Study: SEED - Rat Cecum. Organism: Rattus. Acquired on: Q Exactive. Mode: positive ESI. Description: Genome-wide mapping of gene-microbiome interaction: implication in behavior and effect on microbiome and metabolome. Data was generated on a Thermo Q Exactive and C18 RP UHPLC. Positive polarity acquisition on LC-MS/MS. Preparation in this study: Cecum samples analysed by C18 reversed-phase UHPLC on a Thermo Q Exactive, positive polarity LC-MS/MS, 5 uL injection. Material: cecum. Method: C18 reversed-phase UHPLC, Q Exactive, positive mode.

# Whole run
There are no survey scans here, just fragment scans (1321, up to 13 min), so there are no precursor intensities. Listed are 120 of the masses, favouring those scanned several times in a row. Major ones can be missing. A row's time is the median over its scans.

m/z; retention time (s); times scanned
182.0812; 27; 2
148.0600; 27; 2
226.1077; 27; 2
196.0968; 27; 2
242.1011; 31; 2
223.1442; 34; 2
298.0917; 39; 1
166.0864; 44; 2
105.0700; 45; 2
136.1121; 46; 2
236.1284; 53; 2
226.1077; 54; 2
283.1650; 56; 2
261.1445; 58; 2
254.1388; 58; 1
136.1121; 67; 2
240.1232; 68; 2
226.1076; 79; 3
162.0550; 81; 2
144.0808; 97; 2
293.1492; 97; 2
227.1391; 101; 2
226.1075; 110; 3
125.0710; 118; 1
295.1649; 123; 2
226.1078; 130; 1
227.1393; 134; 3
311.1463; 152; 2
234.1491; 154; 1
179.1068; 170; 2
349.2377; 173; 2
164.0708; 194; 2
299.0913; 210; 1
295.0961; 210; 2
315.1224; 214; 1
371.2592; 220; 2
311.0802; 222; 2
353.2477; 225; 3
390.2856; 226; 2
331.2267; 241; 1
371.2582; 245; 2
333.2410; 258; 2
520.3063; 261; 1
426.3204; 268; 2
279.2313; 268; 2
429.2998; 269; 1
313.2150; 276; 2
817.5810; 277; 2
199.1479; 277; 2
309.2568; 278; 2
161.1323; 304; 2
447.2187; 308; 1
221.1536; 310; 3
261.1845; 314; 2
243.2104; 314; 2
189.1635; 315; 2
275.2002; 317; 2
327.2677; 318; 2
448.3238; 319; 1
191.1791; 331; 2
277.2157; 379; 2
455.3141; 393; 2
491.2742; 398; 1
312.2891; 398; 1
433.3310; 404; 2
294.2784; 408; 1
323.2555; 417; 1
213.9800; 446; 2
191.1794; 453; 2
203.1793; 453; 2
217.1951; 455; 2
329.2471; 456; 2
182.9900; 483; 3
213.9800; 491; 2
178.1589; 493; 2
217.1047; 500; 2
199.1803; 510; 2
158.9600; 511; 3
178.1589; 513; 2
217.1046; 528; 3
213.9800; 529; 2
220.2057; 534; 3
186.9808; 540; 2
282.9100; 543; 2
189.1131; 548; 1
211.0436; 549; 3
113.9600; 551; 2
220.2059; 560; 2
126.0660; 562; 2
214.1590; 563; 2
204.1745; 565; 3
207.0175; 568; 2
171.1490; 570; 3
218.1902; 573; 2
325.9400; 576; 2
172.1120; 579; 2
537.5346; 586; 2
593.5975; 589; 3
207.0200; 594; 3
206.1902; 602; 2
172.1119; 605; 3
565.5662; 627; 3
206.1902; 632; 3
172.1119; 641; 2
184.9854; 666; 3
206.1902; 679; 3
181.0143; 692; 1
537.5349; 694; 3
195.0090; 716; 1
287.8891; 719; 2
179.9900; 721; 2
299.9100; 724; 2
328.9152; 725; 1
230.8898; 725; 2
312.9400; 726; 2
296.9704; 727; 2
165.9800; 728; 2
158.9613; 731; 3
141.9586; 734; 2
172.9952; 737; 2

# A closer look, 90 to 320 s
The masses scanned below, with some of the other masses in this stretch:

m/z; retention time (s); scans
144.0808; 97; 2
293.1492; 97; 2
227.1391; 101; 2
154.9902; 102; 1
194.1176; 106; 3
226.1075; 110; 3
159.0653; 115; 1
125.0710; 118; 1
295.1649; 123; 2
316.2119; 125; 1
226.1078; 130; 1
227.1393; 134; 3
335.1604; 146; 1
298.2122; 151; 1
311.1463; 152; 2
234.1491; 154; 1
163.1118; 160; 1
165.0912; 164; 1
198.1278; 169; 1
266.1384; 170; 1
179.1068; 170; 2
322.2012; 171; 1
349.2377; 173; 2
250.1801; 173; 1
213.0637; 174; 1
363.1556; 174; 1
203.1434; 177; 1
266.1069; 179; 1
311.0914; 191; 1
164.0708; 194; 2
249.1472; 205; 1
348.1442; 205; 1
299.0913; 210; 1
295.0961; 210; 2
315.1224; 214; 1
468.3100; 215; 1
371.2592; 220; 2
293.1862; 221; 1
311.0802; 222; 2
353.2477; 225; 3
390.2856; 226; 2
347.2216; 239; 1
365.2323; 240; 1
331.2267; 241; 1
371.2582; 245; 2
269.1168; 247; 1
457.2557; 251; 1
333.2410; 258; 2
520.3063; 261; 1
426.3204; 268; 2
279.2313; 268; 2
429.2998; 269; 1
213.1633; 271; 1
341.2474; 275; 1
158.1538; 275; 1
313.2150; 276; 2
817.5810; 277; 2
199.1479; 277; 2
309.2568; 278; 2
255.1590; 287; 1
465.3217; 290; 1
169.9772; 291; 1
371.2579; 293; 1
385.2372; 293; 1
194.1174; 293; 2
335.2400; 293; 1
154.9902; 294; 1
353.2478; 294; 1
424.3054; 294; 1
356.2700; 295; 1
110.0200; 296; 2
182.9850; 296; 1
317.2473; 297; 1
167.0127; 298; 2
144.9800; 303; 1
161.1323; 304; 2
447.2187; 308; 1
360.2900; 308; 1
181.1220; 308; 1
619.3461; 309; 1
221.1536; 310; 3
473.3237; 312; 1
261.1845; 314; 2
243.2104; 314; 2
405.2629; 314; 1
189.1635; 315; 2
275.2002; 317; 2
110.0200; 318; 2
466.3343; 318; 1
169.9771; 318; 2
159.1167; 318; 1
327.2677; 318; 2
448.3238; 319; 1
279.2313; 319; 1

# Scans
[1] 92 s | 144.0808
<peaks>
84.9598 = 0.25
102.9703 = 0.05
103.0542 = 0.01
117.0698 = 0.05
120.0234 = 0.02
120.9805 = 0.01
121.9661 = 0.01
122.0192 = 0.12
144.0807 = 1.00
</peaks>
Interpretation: Reads as inorganic or metal-containing ion. A better scan would help confirm this. (p = 0.77)

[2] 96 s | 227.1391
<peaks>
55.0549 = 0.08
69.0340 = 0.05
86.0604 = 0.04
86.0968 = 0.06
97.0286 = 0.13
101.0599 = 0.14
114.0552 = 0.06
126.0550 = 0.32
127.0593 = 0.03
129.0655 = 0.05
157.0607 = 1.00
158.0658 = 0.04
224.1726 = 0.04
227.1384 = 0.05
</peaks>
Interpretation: [M+H]+ of C11H18N2O3; best candidate, uncertain: pentobarbital, CCCC(C)C1(CC)C(=O)NC(=O)NC1=O. (p = 0.62).
Possible structures for C11H18N2O3 [M+H]+ (probability): pentobarbital, CCCC(C)C1(CC)C(=O)NC(=O)NC1=O 0.62 | Amobarbital, CCC1(CCC(C)C)C(=O)N=C(O)NC1=O 0.14 | 5-ethyl-5-pentan-3-yl-1,3-diazinane-2,4,6-trione, CCC(CC)C1(CC)C(=O)NC(=O)NC1=O 0.08 | none of these 0.16
Fragment ions: 227.1384 = C11H19N2O3+ (precursor) | 157.0607 = C6H9N2O3+ | 129.0655 = C5H9N2O2+ | 126.0550 = C6H8NO2+ | 114.0552 = C5H8NO2+ | 101.0599 = C5H9O2+ | 97.0286 = C5H5O2+ | 86.0968 = C5H12N+ | 86.0604 = C4H8NO+ | 69.0340 = C4H5O+ | 55.0549 = C4H7+

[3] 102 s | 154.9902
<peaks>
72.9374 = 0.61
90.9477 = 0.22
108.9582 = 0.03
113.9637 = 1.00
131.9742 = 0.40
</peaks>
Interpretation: Reads as inorganic or metal-containing ion. (p = 0.80)

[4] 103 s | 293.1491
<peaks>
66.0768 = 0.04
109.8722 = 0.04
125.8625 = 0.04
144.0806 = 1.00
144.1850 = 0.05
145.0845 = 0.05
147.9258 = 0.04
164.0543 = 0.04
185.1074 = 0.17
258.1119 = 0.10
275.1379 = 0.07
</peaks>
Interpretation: Likely formula C15H20N2O4 ([M+H]+, ion C15H21N2O4+). (p = 0.79).
Possible structures for C15H20N2O4 [M+H]+ (probability): 2-[2-(1H-indol-3-yl)ethylamino]oxane-3,4,5-triol, OC1COC(NCCc2c[nH]c3ccccc23)C(O)C1O 0.08 | OCC(O)C(O)C(O)C1NCCc2c1[nH]c1ccccc21 (in silico) 0.08 | none of these 0.84
Fragment ions: 258.1119 = C15H16NO3+ | 185.1074 = C12H13N2+ | 144.0806 = C10H10N+

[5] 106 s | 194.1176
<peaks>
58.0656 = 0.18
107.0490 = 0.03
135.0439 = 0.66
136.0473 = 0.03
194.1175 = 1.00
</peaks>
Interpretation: [M]+ of C11H16NO2; best candidate, uncertain: (4-carboxyphenyl)methyl-trimethylazanium, C[N+](C)(C)Cc1ccc(C(=O)O)cc1. (p = 0.58).
Possible structures for C11H16NO2 [M]+ (probability): (4-carboxyphenyl)methyl-trimethylazanium, C[N+](C)(C)Cc1ccc(C(=O)O)cc1 0.58 | (3-carboxyphenyl)methyl-trimethylazanium, C[N+](C)(C)Cc1cccc(C(=O)O)c1 0.06 | none of these 0.36
Fragment ions: 194.1175 = C11H16NO2+ (precursor) | 135.0439 = C8H7O2+ | 107.0490 = C7H7O+ | 58.0656 = C3H8N+

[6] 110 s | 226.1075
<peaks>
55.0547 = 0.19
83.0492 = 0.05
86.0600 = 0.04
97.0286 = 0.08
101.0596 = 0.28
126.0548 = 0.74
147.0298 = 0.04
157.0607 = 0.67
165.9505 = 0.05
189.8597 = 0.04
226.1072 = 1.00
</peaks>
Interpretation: Best ion formula, uncertain: C11H16NO4+. (p = 0.63).
Possible structures for C11H15NO4 [M+H]+ (probability): 5-(3-hydroxy-2-methyl-4-oxo-1-pyridinyl)pentanoic acid, Cc1c(O)c(=O)ccn1CCCCC(=O)O 0.35 | none of these 0.65
Fragment ions: 226.1072 = C11H16NO4+ (precursor) | 126.0548 = C6H8NO2+ | 101.0596 = C5H9O2+ | 97.0286 = C5H5O2+ | 86.0600 = C4H8NO+ | 83.0492 = C5H7O+ | 55.0547 = C4H7+

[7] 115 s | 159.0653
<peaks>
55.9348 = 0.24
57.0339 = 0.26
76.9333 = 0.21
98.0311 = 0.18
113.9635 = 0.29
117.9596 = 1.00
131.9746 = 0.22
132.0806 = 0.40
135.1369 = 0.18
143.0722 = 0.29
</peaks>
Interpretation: Best ion formula, uncertain: C7H11O4+. A better scan would help confirm this.

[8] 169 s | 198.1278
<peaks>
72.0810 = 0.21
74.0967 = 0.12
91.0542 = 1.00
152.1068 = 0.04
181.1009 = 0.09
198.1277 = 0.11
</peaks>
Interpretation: Composition C14H16N+; not identified further. (p = 1.00). Class: Benzene and substituted derivatives.
Fragment ions: 198.1277 = C14H16N+ (precursor) | 181.1009 = C14H13+ | 91.0542 = C7H7+ | 72.0810 = C4H10N+

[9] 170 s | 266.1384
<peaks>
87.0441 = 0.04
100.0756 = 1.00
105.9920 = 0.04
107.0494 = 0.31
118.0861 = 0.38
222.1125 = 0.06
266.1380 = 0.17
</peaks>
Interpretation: Composition C14H20NO4+; not identified further. (p = 1.00).
Fragment ions: 266.1380 = C14H20NO4+ (precursor) | 222.1125 = C12H16NO3+ | 118.0861 = C5H12NO2+ | 107.0494 = C7H7O+ | 100.0756 = C5H10NO+ | 87.0441 = C4H7O2+

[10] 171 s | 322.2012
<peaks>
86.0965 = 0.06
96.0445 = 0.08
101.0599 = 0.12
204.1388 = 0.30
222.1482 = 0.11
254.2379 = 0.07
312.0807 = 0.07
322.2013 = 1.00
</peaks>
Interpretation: Composition C18H28NO4+; not identified further. (p = 0.99).
Fragment ions: 322.2013 = C18H28NO4+ (precursor) | 222.1482 = C13H20NO2+ | 204.1388 = C13H18NO+ | 101.0599 = C5H9O2+ | 96.0445 = C5H6NO+ | 86.0965 = C5H12N+

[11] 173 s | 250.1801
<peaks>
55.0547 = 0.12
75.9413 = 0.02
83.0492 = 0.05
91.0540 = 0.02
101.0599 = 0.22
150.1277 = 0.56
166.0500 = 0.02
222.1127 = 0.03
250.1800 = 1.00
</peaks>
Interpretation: Composition C15H24NO2+; not identified further. (p = 1.00).
Fragment ions: 250.1800 = C15H24NO2+ (precursor) | 150.1277 = C10H16N+ | 101.0599 = C5H9O2+ | 91.0540 = C7H7+ | 83.0492 = C5H7O+ | 55.0547 = C4H7+

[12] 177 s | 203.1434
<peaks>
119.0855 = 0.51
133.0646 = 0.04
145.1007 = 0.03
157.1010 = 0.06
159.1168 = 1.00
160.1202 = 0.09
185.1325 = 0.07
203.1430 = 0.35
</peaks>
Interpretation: Composition C14H19O+; not identified further. Possibly formed in the source. (p = 0.99).
Fragment ions: 203.1430 = C14H19O+ (precursor) | 185.1325 = C14H17+ | 159.1168 = C12H15+ | 157.1010 = C12H13+ | 119.0855 = C9H11+

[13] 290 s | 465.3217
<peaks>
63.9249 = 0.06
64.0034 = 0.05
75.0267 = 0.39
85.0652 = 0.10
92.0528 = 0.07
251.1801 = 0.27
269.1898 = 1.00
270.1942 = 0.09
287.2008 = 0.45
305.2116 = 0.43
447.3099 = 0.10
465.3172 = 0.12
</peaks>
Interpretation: Best ion formula, uncertain: C27H45O6+. A better scan would help confirm this. Much of the strong signal is not assigned to this ion.

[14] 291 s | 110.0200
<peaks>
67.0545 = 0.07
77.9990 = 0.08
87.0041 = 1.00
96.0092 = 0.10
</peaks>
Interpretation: Reads as inorganic or metal-containing ion. A better scan would help confirm this. (p = 0.90)

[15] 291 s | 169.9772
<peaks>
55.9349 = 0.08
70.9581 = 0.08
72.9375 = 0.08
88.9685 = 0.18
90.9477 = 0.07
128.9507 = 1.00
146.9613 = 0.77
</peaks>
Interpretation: Reads as inorganic or metal-containing ion. (p = 0.80)

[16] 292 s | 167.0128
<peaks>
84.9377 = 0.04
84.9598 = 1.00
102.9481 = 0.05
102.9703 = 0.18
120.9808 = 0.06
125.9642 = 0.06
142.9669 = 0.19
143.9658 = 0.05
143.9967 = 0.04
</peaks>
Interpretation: Reads as inorganic or metal-containing ion. (p = 0.80)

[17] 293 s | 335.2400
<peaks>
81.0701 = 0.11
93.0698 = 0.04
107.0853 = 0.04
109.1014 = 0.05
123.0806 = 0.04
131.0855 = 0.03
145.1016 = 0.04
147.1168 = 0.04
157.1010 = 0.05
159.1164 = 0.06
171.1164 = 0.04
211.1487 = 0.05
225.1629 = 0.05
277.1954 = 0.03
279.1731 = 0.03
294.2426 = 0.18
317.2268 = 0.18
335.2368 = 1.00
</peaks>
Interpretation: Low-mass fragments fit 159.1164 C12H15+, 147.1168 C11H15+, 145.1016 C11H13+, 131.0855 C10H11+, 123.0806 C8H11O+, 109.1014 C8H13+, 107.0853 C8H11+, 93.0698 C7H9+, 81.0701 C6H9+. No formula scored well. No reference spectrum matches.

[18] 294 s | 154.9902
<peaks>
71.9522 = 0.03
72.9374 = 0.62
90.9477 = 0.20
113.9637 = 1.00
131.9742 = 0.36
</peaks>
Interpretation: Reads as inorganic or metal-containing ion. (p = 0.80)

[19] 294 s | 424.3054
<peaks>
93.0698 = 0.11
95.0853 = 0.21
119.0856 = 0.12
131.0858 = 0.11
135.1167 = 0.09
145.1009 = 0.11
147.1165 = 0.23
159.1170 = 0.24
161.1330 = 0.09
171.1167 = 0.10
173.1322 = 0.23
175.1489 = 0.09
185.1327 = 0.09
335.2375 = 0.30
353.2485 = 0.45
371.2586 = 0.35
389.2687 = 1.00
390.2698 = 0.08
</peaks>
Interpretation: Likely CC(CCC(=O)O)C1CCC2C3C(=O)C(O)C4CC(O)CCC4(C)C3CCC12C or a close isomer (C24H38O5, [M+NH4]+). (p = 0.72).
Possible structures for C24H38O5 [M+NH4]+ (probability): CC(CCC(=O)O)C1CCC2C3C(=O)C(O)C4CC(O)CCC4(C)C3CCC12C 0.14 | none of these 0.86
Fragment ions: 389.2687 = C24H37O4+ | 371.2586 = C24H35O3+ | 353.2485 = C24H33O2+ | 335.2375 = C24H31O+ | 185.1327 = C14H17+ | 175.1489 = C13H19+ | 173.1322 = C13H17+ | 171.1167 = C13H15+ | 161.1330 = C12H17+ | 159.1170 = C12H15+ | 147.1165 = C11H15+ | 145.1009 = C11H13+ | 135.1167 = C10H15+ | 131.0858 = C10H11+ | 119.0856 = C9H11+ | 95.0853 = C7H11+ | 93.0698 = C7H9+

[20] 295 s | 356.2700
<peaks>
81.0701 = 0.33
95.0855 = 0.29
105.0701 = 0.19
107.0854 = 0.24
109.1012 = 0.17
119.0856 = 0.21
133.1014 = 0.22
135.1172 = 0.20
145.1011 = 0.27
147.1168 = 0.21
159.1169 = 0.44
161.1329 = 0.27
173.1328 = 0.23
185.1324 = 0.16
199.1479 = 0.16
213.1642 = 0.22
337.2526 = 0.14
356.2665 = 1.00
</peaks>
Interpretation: Low-mass fragments fit 173.1328 C13H17+, 161.1329 C12H17+, 159.1169 C12H15+, 147.1168 C11H15+, 145.1011 C11H13+, 135.1172 C10H15+, 133.1014 C10H13+, 119.0856 C9H11+, 109.1012 C8H13+, 107.0854 C8H11+, 105.0701 C8H9+, 95.0855 C7H11+, 81.0701 C6H9+. Ranked ion formulas (unconfirmed): C22H34N3O+, score 0.17. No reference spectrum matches.

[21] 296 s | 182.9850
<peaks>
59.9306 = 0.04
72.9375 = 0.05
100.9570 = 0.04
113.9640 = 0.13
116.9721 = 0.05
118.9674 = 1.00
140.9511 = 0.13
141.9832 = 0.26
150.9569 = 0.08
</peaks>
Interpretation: Reads as inorganic or metal-containing ion. (p = 0.80)

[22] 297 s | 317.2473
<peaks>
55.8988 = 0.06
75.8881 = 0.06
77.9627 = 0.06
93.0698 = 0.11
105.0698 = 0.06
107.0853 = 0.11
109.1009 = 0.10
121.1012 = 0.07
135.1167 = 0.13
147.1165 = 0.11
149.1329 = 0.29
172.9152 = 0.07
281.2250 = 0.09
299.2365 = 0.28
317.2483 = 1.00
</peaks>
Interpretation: Tentatively pregnenolone, CC(=O)C1CCC2C3CC=C4CC(O)CCC4(C)C3CCC12C or a related isomer (C21H32O2, [M+H]+). (p = 0.61).
Possible structures for C21H32O2 [M+H]+ (probability): pregnenolone, CC(=O)C1CCC2C3CC=C4CC(O)CCC4(C)C3CCC12C 0.27 | C=CC12CCC(O)CC1=CCC1C2CCC2(C)C1CCC2(C)O 0.11 | Methylstenbolone, CC1=CC2(C)C(CCC3C2CCC2(C)C3CCC2(C)O)CC1=O 0.09 | CC=C1CCC2C3CCC4CC(O)CCC4(C)C3C(=O)CC12C 0.06 | 3-Ethynyl-5alpha-androstane-3beta,17beta-diol, C#CC1(O)CCC2(C)C(CCC3C4CCC(O)C4(C)CCC32)C1 0.05 | none of these 0.42
Fragment ions: 317.2483 = C21H33O2+ (precursor) | 299.2365 = C21H31O+ | 149.1329 = C11H17+ | 147.1165 = C11H15+ | 135.1167 = C10H15+ | 121.1012 = C9H13+ | 109.1009 = C8H13+ | 107.0853 = C8H11+ | 105.0698 = C8H9+ | 93.0698 = C7H9+

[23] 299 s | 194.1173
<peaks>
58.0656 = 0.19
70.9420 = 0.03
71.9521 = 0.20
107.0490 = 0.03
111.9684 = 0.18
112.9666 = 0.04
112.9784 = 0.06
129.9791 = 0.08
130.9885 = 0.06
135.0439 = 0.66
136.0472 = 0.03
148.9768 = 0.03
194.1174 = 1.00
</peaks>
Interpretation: Likely formula C11H16NO2 ([M]+, ion C11H16NO2+). (p = 0.81).
Possible structures for C11H16NO2 [M]+ (probability): (4-carboxyphenyl)methyl-trimethylazanium, C[N+](C)(C)Cc1ccc(C(=O)O)cc1 0.48 | (3-carboxyphenyl)methyl-trimethylazanium, C[N+](C)(C)Cc1cccc(C(=O)O)c1 0.03 | none of these 0.49
Fragment ions: 194.1174 = C11H16NO2+ (precursor) | 135.0439 = C8H7O2+ | 107.0490 = C7H7O+ | 58.0656 = C3H8N+

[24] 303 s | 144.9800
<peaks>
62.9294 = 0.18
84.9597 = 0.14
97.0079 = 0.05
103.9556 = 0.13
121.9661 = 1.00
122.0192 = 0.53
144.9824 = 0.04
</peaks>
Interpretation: Reads as inorganic or metal-containing ion. (p = 0.80)

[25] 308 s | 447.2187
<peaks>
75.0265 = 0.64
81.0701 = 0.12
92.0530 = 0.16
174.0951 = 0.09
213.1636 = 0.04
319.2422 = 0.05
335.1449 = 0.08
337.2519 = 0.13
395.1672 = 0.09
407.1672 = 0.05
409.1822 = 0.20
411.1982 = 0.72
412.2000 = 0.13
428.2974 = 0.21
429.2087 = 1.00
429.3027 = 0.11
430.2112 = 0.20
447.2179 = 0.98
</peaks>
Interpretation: Mass differences fit H2O to 429.2087, 2 H2O to 411.1982. Low-mass fragments fit 81.0701 C6H9+. No formula scored well. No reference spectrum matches.

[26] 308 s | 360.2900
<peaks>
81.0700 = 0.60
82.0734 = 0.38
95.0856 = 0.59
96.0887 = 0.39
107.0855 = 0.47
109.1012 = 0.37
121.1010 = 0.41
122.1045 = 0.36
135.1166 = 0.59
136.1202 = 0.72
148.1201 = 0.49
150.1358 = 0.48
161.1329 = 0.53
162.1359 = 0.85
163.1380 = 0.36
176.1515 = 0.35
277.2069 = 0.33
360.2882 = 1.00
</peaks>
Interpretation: Best ion formula, uncertain: C23H38NO2+. A better scan would help confirm this.

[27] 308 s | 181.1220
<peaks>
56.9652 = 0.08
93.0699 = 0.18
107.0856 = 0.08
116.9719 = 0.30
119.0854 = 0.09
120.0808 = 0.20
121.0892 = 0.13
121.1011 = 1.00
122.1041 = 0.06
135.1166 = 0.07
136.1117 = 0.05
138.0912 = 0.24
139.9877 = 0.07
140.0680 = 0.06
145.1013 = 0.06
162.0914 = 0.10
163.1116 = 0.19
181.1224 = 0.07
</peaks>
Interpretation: Mass differences fit H2O to 163.1116, C2H4O2 to 121.1011. Low-mass fragments fit 163.1116 C11H15O+, 138.0912 C8H12NO+, 136.1117 C9H14N+, 135.1166 C10H15+, 121.1011 C9H13+, 120.0808 C8H10N+, 119.0854 C9H11+, 107.0856 C8H11+, 93.0699 C7H9+. Possible markers: 120.0808 (phenylalanine immonium). No formula scored well. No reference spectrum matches.

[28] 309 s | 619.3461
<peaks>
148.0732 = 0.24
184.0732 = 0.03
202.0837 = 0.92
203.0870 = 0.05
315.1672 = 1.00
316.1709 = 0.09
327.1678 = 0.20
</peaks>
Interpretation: [M+Na]+ of C33H48N4O6, probably Stercobilinogen, CCC1C(=O)NC(Cc2[nH]c(Cc3[nH]c(CC4NC(=O)C(C)C4CC)c(C)c3CCC(=O)O)c(CCC(=O)O)c2C)C1C. (p = 0.77).
Possible structures for C33H48N4O6 [M+Na]+ (probability): Stercobilinogen, CCC1C(=O)NC(Cc2[nH]c(Cc3[nH]c(CC4NC(=O)C(C)C4CC)c(C)c3CCC(=O)O)c(CCC(=O)O)c2C)C1C 0.77 | none of these 0.23
Fragment ions: 327.1678 = C17H24N2NaO3+ | 202.0837 = C10H13NNaO2+ | 148.0732 = C7H11NNaO+

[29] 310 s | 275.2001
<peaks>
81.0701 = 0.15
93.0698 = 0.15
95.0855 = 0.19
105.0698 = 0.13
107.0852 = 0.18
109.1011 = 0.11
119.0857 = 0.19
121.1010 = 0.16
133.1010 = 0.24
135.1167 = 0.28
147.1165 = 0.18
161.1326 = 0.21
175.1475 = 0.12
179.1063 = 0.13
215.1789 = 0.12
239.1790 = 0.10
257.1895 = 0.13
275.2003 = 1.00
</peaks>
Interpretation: Mass differences fit H2O to 257.1895, 2 H2O to 239.1790, C2H4O2 to 215.1789. Low-mass fragments fit 161.1326 C12H17+, 147.1165 C11H15+, 135.1167 C10H15+, 133.1010 C10H13+, 121.1010 C9H13+, 119.0857 C9H11+, 109.1011 C8H13+, 107.0852 C8H11+, 105.0698 C8H9+, 95.0855 C7H11+, 93.0698 C7H9+, 81.0701 C6H9+. No formula scored well. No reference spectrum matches.

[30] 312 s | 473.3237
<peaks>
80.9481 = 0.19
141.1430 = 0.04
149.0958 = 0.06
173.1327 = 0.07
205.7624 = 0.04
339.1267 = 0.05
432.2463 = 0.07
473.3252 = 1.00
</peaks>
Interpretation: Best ion formula, uncertain: C29H45O5+. A better scan would help confirm this.

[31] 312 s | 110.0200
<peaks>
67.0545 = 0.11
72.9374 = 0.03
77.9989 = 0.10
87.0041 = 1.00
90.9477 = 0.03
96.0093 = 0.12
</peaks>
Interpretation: Reads as inorganic or metal-containing ion. A better scan would help confirm this. (p = 0.90)

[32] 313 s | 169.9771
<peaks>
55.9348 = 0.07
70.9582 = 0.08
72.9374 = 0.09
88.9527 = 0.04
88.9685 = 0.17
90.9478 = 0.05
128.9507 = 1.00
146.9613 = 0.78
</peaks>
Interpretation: Reads as inorganic or metal-containing ion. (p = 0.80)

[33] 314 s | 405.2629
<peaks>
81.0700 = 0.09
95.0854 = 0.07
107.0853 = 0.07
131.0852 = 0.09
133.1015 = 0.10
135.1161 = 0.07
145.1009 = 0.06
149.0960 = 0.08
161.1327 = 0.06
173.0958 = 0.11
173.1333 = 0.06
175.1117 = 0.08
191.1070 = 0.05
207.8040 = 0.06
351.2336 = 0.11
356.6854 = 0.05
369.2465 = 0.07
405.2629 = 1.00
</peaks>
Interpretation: Composition C24H37O5+; not identified further. (p = 0.96).
Fragment ions: 405.2629 = C24H37O5+ (precursor) | 191.1070 = C12H15O2+ | 175.1117 = C12H15O+ | 173.1333 = C13H17+ | 173.0958 = C12H13O+ | 161.1327 = C12H17+ | 149.0960 = C10H13O+ | 145.1009 = C11H13+ | 135.1161 = C10H15+ | 133.1015 = C10H13+ | 131.0852 = C10H11+ | 107.0853 = C8H11+ | 95.0854 = C7H11+ | 81.0700 = C6H9+

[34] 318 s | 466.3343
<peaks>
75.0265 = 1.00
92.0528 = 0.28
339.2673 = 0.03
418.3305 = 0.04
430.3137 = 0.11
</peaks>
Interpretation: Tentatively CSCCNC(=O)CCC(C)C1CCC2C3C(O)CC4CC(O)CCC4(C)C3CCC12C or a related isomer (C27H47NO3S, [M+H]+). (p = 0.52). Class: Steroids and steroid derivatives.
Possible structures for C27H47NO3S [M+H]+ (probability): CSCCNC(=O)CCC(C)C1CCC2C3C(O)CC4CC(O)CCC4(C)C3CCC12C 0.20 | CSCCNC(=O)CCC(C)C1CCC2C3CCC4CC(O)CCC4(C)C3CC(O)C12C 0.08 | CSCCNC(=O)CCC(C)C1CCC2C3CC(O)C4CC(O)CCC4(C)C3CCC12C (in silico) 0.05 | none of these 0.67
Fragment ions: 430.3137 = C27H44NOS+ | 418.3305 = C26H44NO3+ | 92.0528 = C3H10NS+ | 75.0265 = C3H7S+

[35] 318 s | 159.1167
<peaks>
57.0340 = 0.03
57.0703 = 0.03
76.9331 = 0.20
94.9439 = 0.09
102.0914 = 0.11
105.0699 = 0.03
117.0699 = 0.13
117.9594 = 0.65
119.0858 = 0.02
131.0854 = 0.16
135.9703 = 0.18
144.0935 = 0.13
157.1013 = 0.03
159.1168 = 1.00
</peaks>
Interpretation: Composition C12H15+; not identified further. A better scan would help confirm this.

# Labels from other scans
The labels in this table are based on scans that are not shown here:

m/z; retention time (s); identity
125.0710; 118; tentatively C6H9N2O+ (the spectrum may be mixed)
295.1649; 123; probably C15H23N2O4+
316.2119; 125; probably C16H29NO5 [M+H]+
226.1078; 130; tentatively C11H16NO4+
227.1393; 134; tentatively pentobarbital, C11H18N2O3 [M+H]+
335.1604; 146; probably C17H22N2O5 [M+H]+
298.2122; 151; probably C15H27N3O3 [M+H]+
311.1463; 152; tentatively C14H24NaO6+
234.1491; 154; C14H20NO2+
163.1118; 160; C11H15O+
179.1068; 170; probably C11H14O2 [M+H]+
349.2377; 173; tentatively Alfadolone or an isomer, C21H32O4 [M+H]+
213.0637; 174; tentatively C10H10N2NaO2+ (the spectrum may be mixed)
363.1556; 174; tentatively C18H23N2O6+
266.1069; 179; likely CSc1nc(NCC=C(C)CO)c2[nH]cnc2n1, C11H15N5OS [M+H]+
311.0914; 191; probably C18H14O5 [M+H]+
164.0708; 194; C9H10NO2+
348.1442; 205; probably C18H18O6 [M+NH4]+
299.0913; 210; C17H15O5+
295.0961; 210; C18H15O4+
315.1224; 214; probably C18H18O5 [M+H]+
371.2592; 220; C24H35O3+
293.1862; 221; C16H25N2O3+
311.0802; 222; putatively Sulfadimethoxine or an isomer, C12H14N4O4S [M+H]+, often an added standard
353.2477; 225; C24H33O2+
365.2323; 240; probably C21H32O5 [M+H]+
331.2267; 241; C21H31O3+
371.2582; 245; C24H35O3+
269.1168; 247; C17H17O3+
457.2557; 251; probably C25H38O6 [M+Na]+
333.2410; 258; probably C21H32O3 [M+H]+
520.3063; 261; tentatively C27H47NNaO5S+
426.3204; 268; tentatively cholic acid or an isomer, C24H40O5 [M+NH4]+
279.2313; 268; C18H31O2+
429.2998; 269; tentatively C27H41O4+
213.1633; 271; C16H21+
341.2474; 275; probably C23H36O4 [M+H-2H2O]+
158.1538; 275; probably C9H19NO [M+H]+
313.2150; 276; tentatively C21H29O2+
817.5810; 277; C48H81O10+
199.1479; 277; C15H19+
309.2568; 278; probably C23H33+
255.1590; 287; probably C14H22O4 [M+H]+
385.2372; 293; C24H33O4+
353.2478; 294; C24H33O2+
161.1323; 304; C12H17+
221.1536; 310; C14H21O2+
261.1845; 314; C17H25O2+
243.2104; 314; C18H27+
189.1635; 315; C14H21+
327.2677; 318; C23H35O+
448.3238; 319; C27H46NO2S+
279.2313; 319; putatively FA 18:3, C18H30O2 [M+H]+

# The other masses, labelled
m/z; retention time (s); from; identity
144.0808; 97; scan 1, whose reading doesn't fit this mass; no label
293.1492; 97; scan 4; probably C15H20N2O4 [M+H]+
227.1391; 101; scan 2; tentatively pentobarbital, C11H18N2O3 [M+H]+
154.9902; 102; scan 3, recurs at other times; probably an inorganic or metal-containing ion (perhaps background, or a peak's tail)
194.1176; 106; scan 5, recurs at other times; tentatively (4-carboxyphenyl)methyl-trimethylazanium, C11H16NO2 [M]+, usually a lab contaminant (perhaps background, or a peak's tail)
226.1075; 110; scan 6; tentatively C11H16NO4+
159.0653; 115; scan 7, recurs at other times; tentatively C7H11O4+ (perhaps background, or a peak's tail)
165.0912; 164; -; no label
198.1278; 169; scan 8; C14H16N+
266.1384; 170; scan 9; C14H20NO4+
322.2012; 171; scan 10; C18H28NO4+
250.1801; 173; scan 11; C15H24NO2+
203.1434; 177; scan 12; C14H19O+
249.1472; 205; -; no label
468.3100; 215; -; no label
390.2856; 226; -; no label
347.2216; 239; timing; probably [M+H-H2O]+ of the molecule that gives 365.2323 (C21H32O5)
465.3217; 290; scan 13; tentatively C27H45O6+ (the spectrum may be mixed)
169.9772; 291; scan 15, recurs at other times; probably an inorganic or metal-containing ion (perhaps background, or a peak's tail)
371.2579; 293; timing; probably [M+H-2H2O]+ of the molecule that gives 424.3054 (C24H38O5)
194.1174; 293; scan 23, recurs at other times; probably C11H16NO2 [M]+ (perhaps background, or a peak's tail)
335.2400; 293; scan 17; no label
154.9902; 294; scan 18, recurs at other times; probably an inorganic or metal-containing ion (perhaps background, or a peak's tail)
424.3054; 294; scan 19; likely CC(CCC(=O)O)C1CCC2C3C(=O)C(O)C4CC(O)CCC4(C)C3CCC12C or an isomer, C24H38O5 [M+NH4]+
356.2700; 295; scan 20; no label
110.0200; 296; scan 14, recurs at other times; probably an inorganic or metal-containing ion (perhaps background, or a peak's tail)
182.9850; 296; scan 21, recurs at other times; probably an inorganic or metal-containing ion (perhaps background, or a peak's tail)
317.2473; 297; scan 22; tentatively pregnenolone or an isomer, C21H32O2 [M+H]+
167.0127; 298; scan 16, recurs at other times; probably an inorganic or metal-containing ion (perhaps background, or a peak's tail)
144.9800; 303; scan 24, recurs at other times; probably an inorganic or metal-containing ion (perhaps background, or a peak's tail)
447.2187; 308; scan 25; no label
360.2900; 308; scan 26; tentatively C23H38NO2+
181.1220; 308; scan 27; no label
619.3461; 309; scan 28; likely Stercobilinogen, C33H48N4O6 [M+Na]+
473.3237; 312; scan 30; tentatively C29H45O5+
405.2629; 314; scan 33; C24H37O5+
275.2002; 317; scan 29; no label
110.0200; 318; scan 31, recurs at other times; probably an inorganic or metal-containing ion (perhaps background, or a peak's tail)
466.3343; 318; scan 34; tentatively CSCCNC(=O)CCC(C)C1CCC2C3C(O)CC4CC(O)CCC4(C)C3CCC12C or an isomer, C27H47NO3S [M+H]+
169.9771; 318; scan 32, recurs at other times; probably an inorganic or metal-containing ion (perhaps background, or a peak's tail)
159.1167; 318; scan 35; probably C12H15+

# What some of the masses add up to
- At 240 s, 2 masses probably come from one molecule, C21H32O5: 365.2323 [M+H]+ and 347.2216 [M+H-H2O]+.
- At 294 s, 2 masses probably come from one molecule, likely CC(CCC(=O)O)C1CCC2C3C(=O)C(O)C4CC(O)CCC4(C)C3CCC12C or an isomer (C24H38O5): 424.3054 [M+NH4]+ and 371.2579 [M+H-2H2O]+.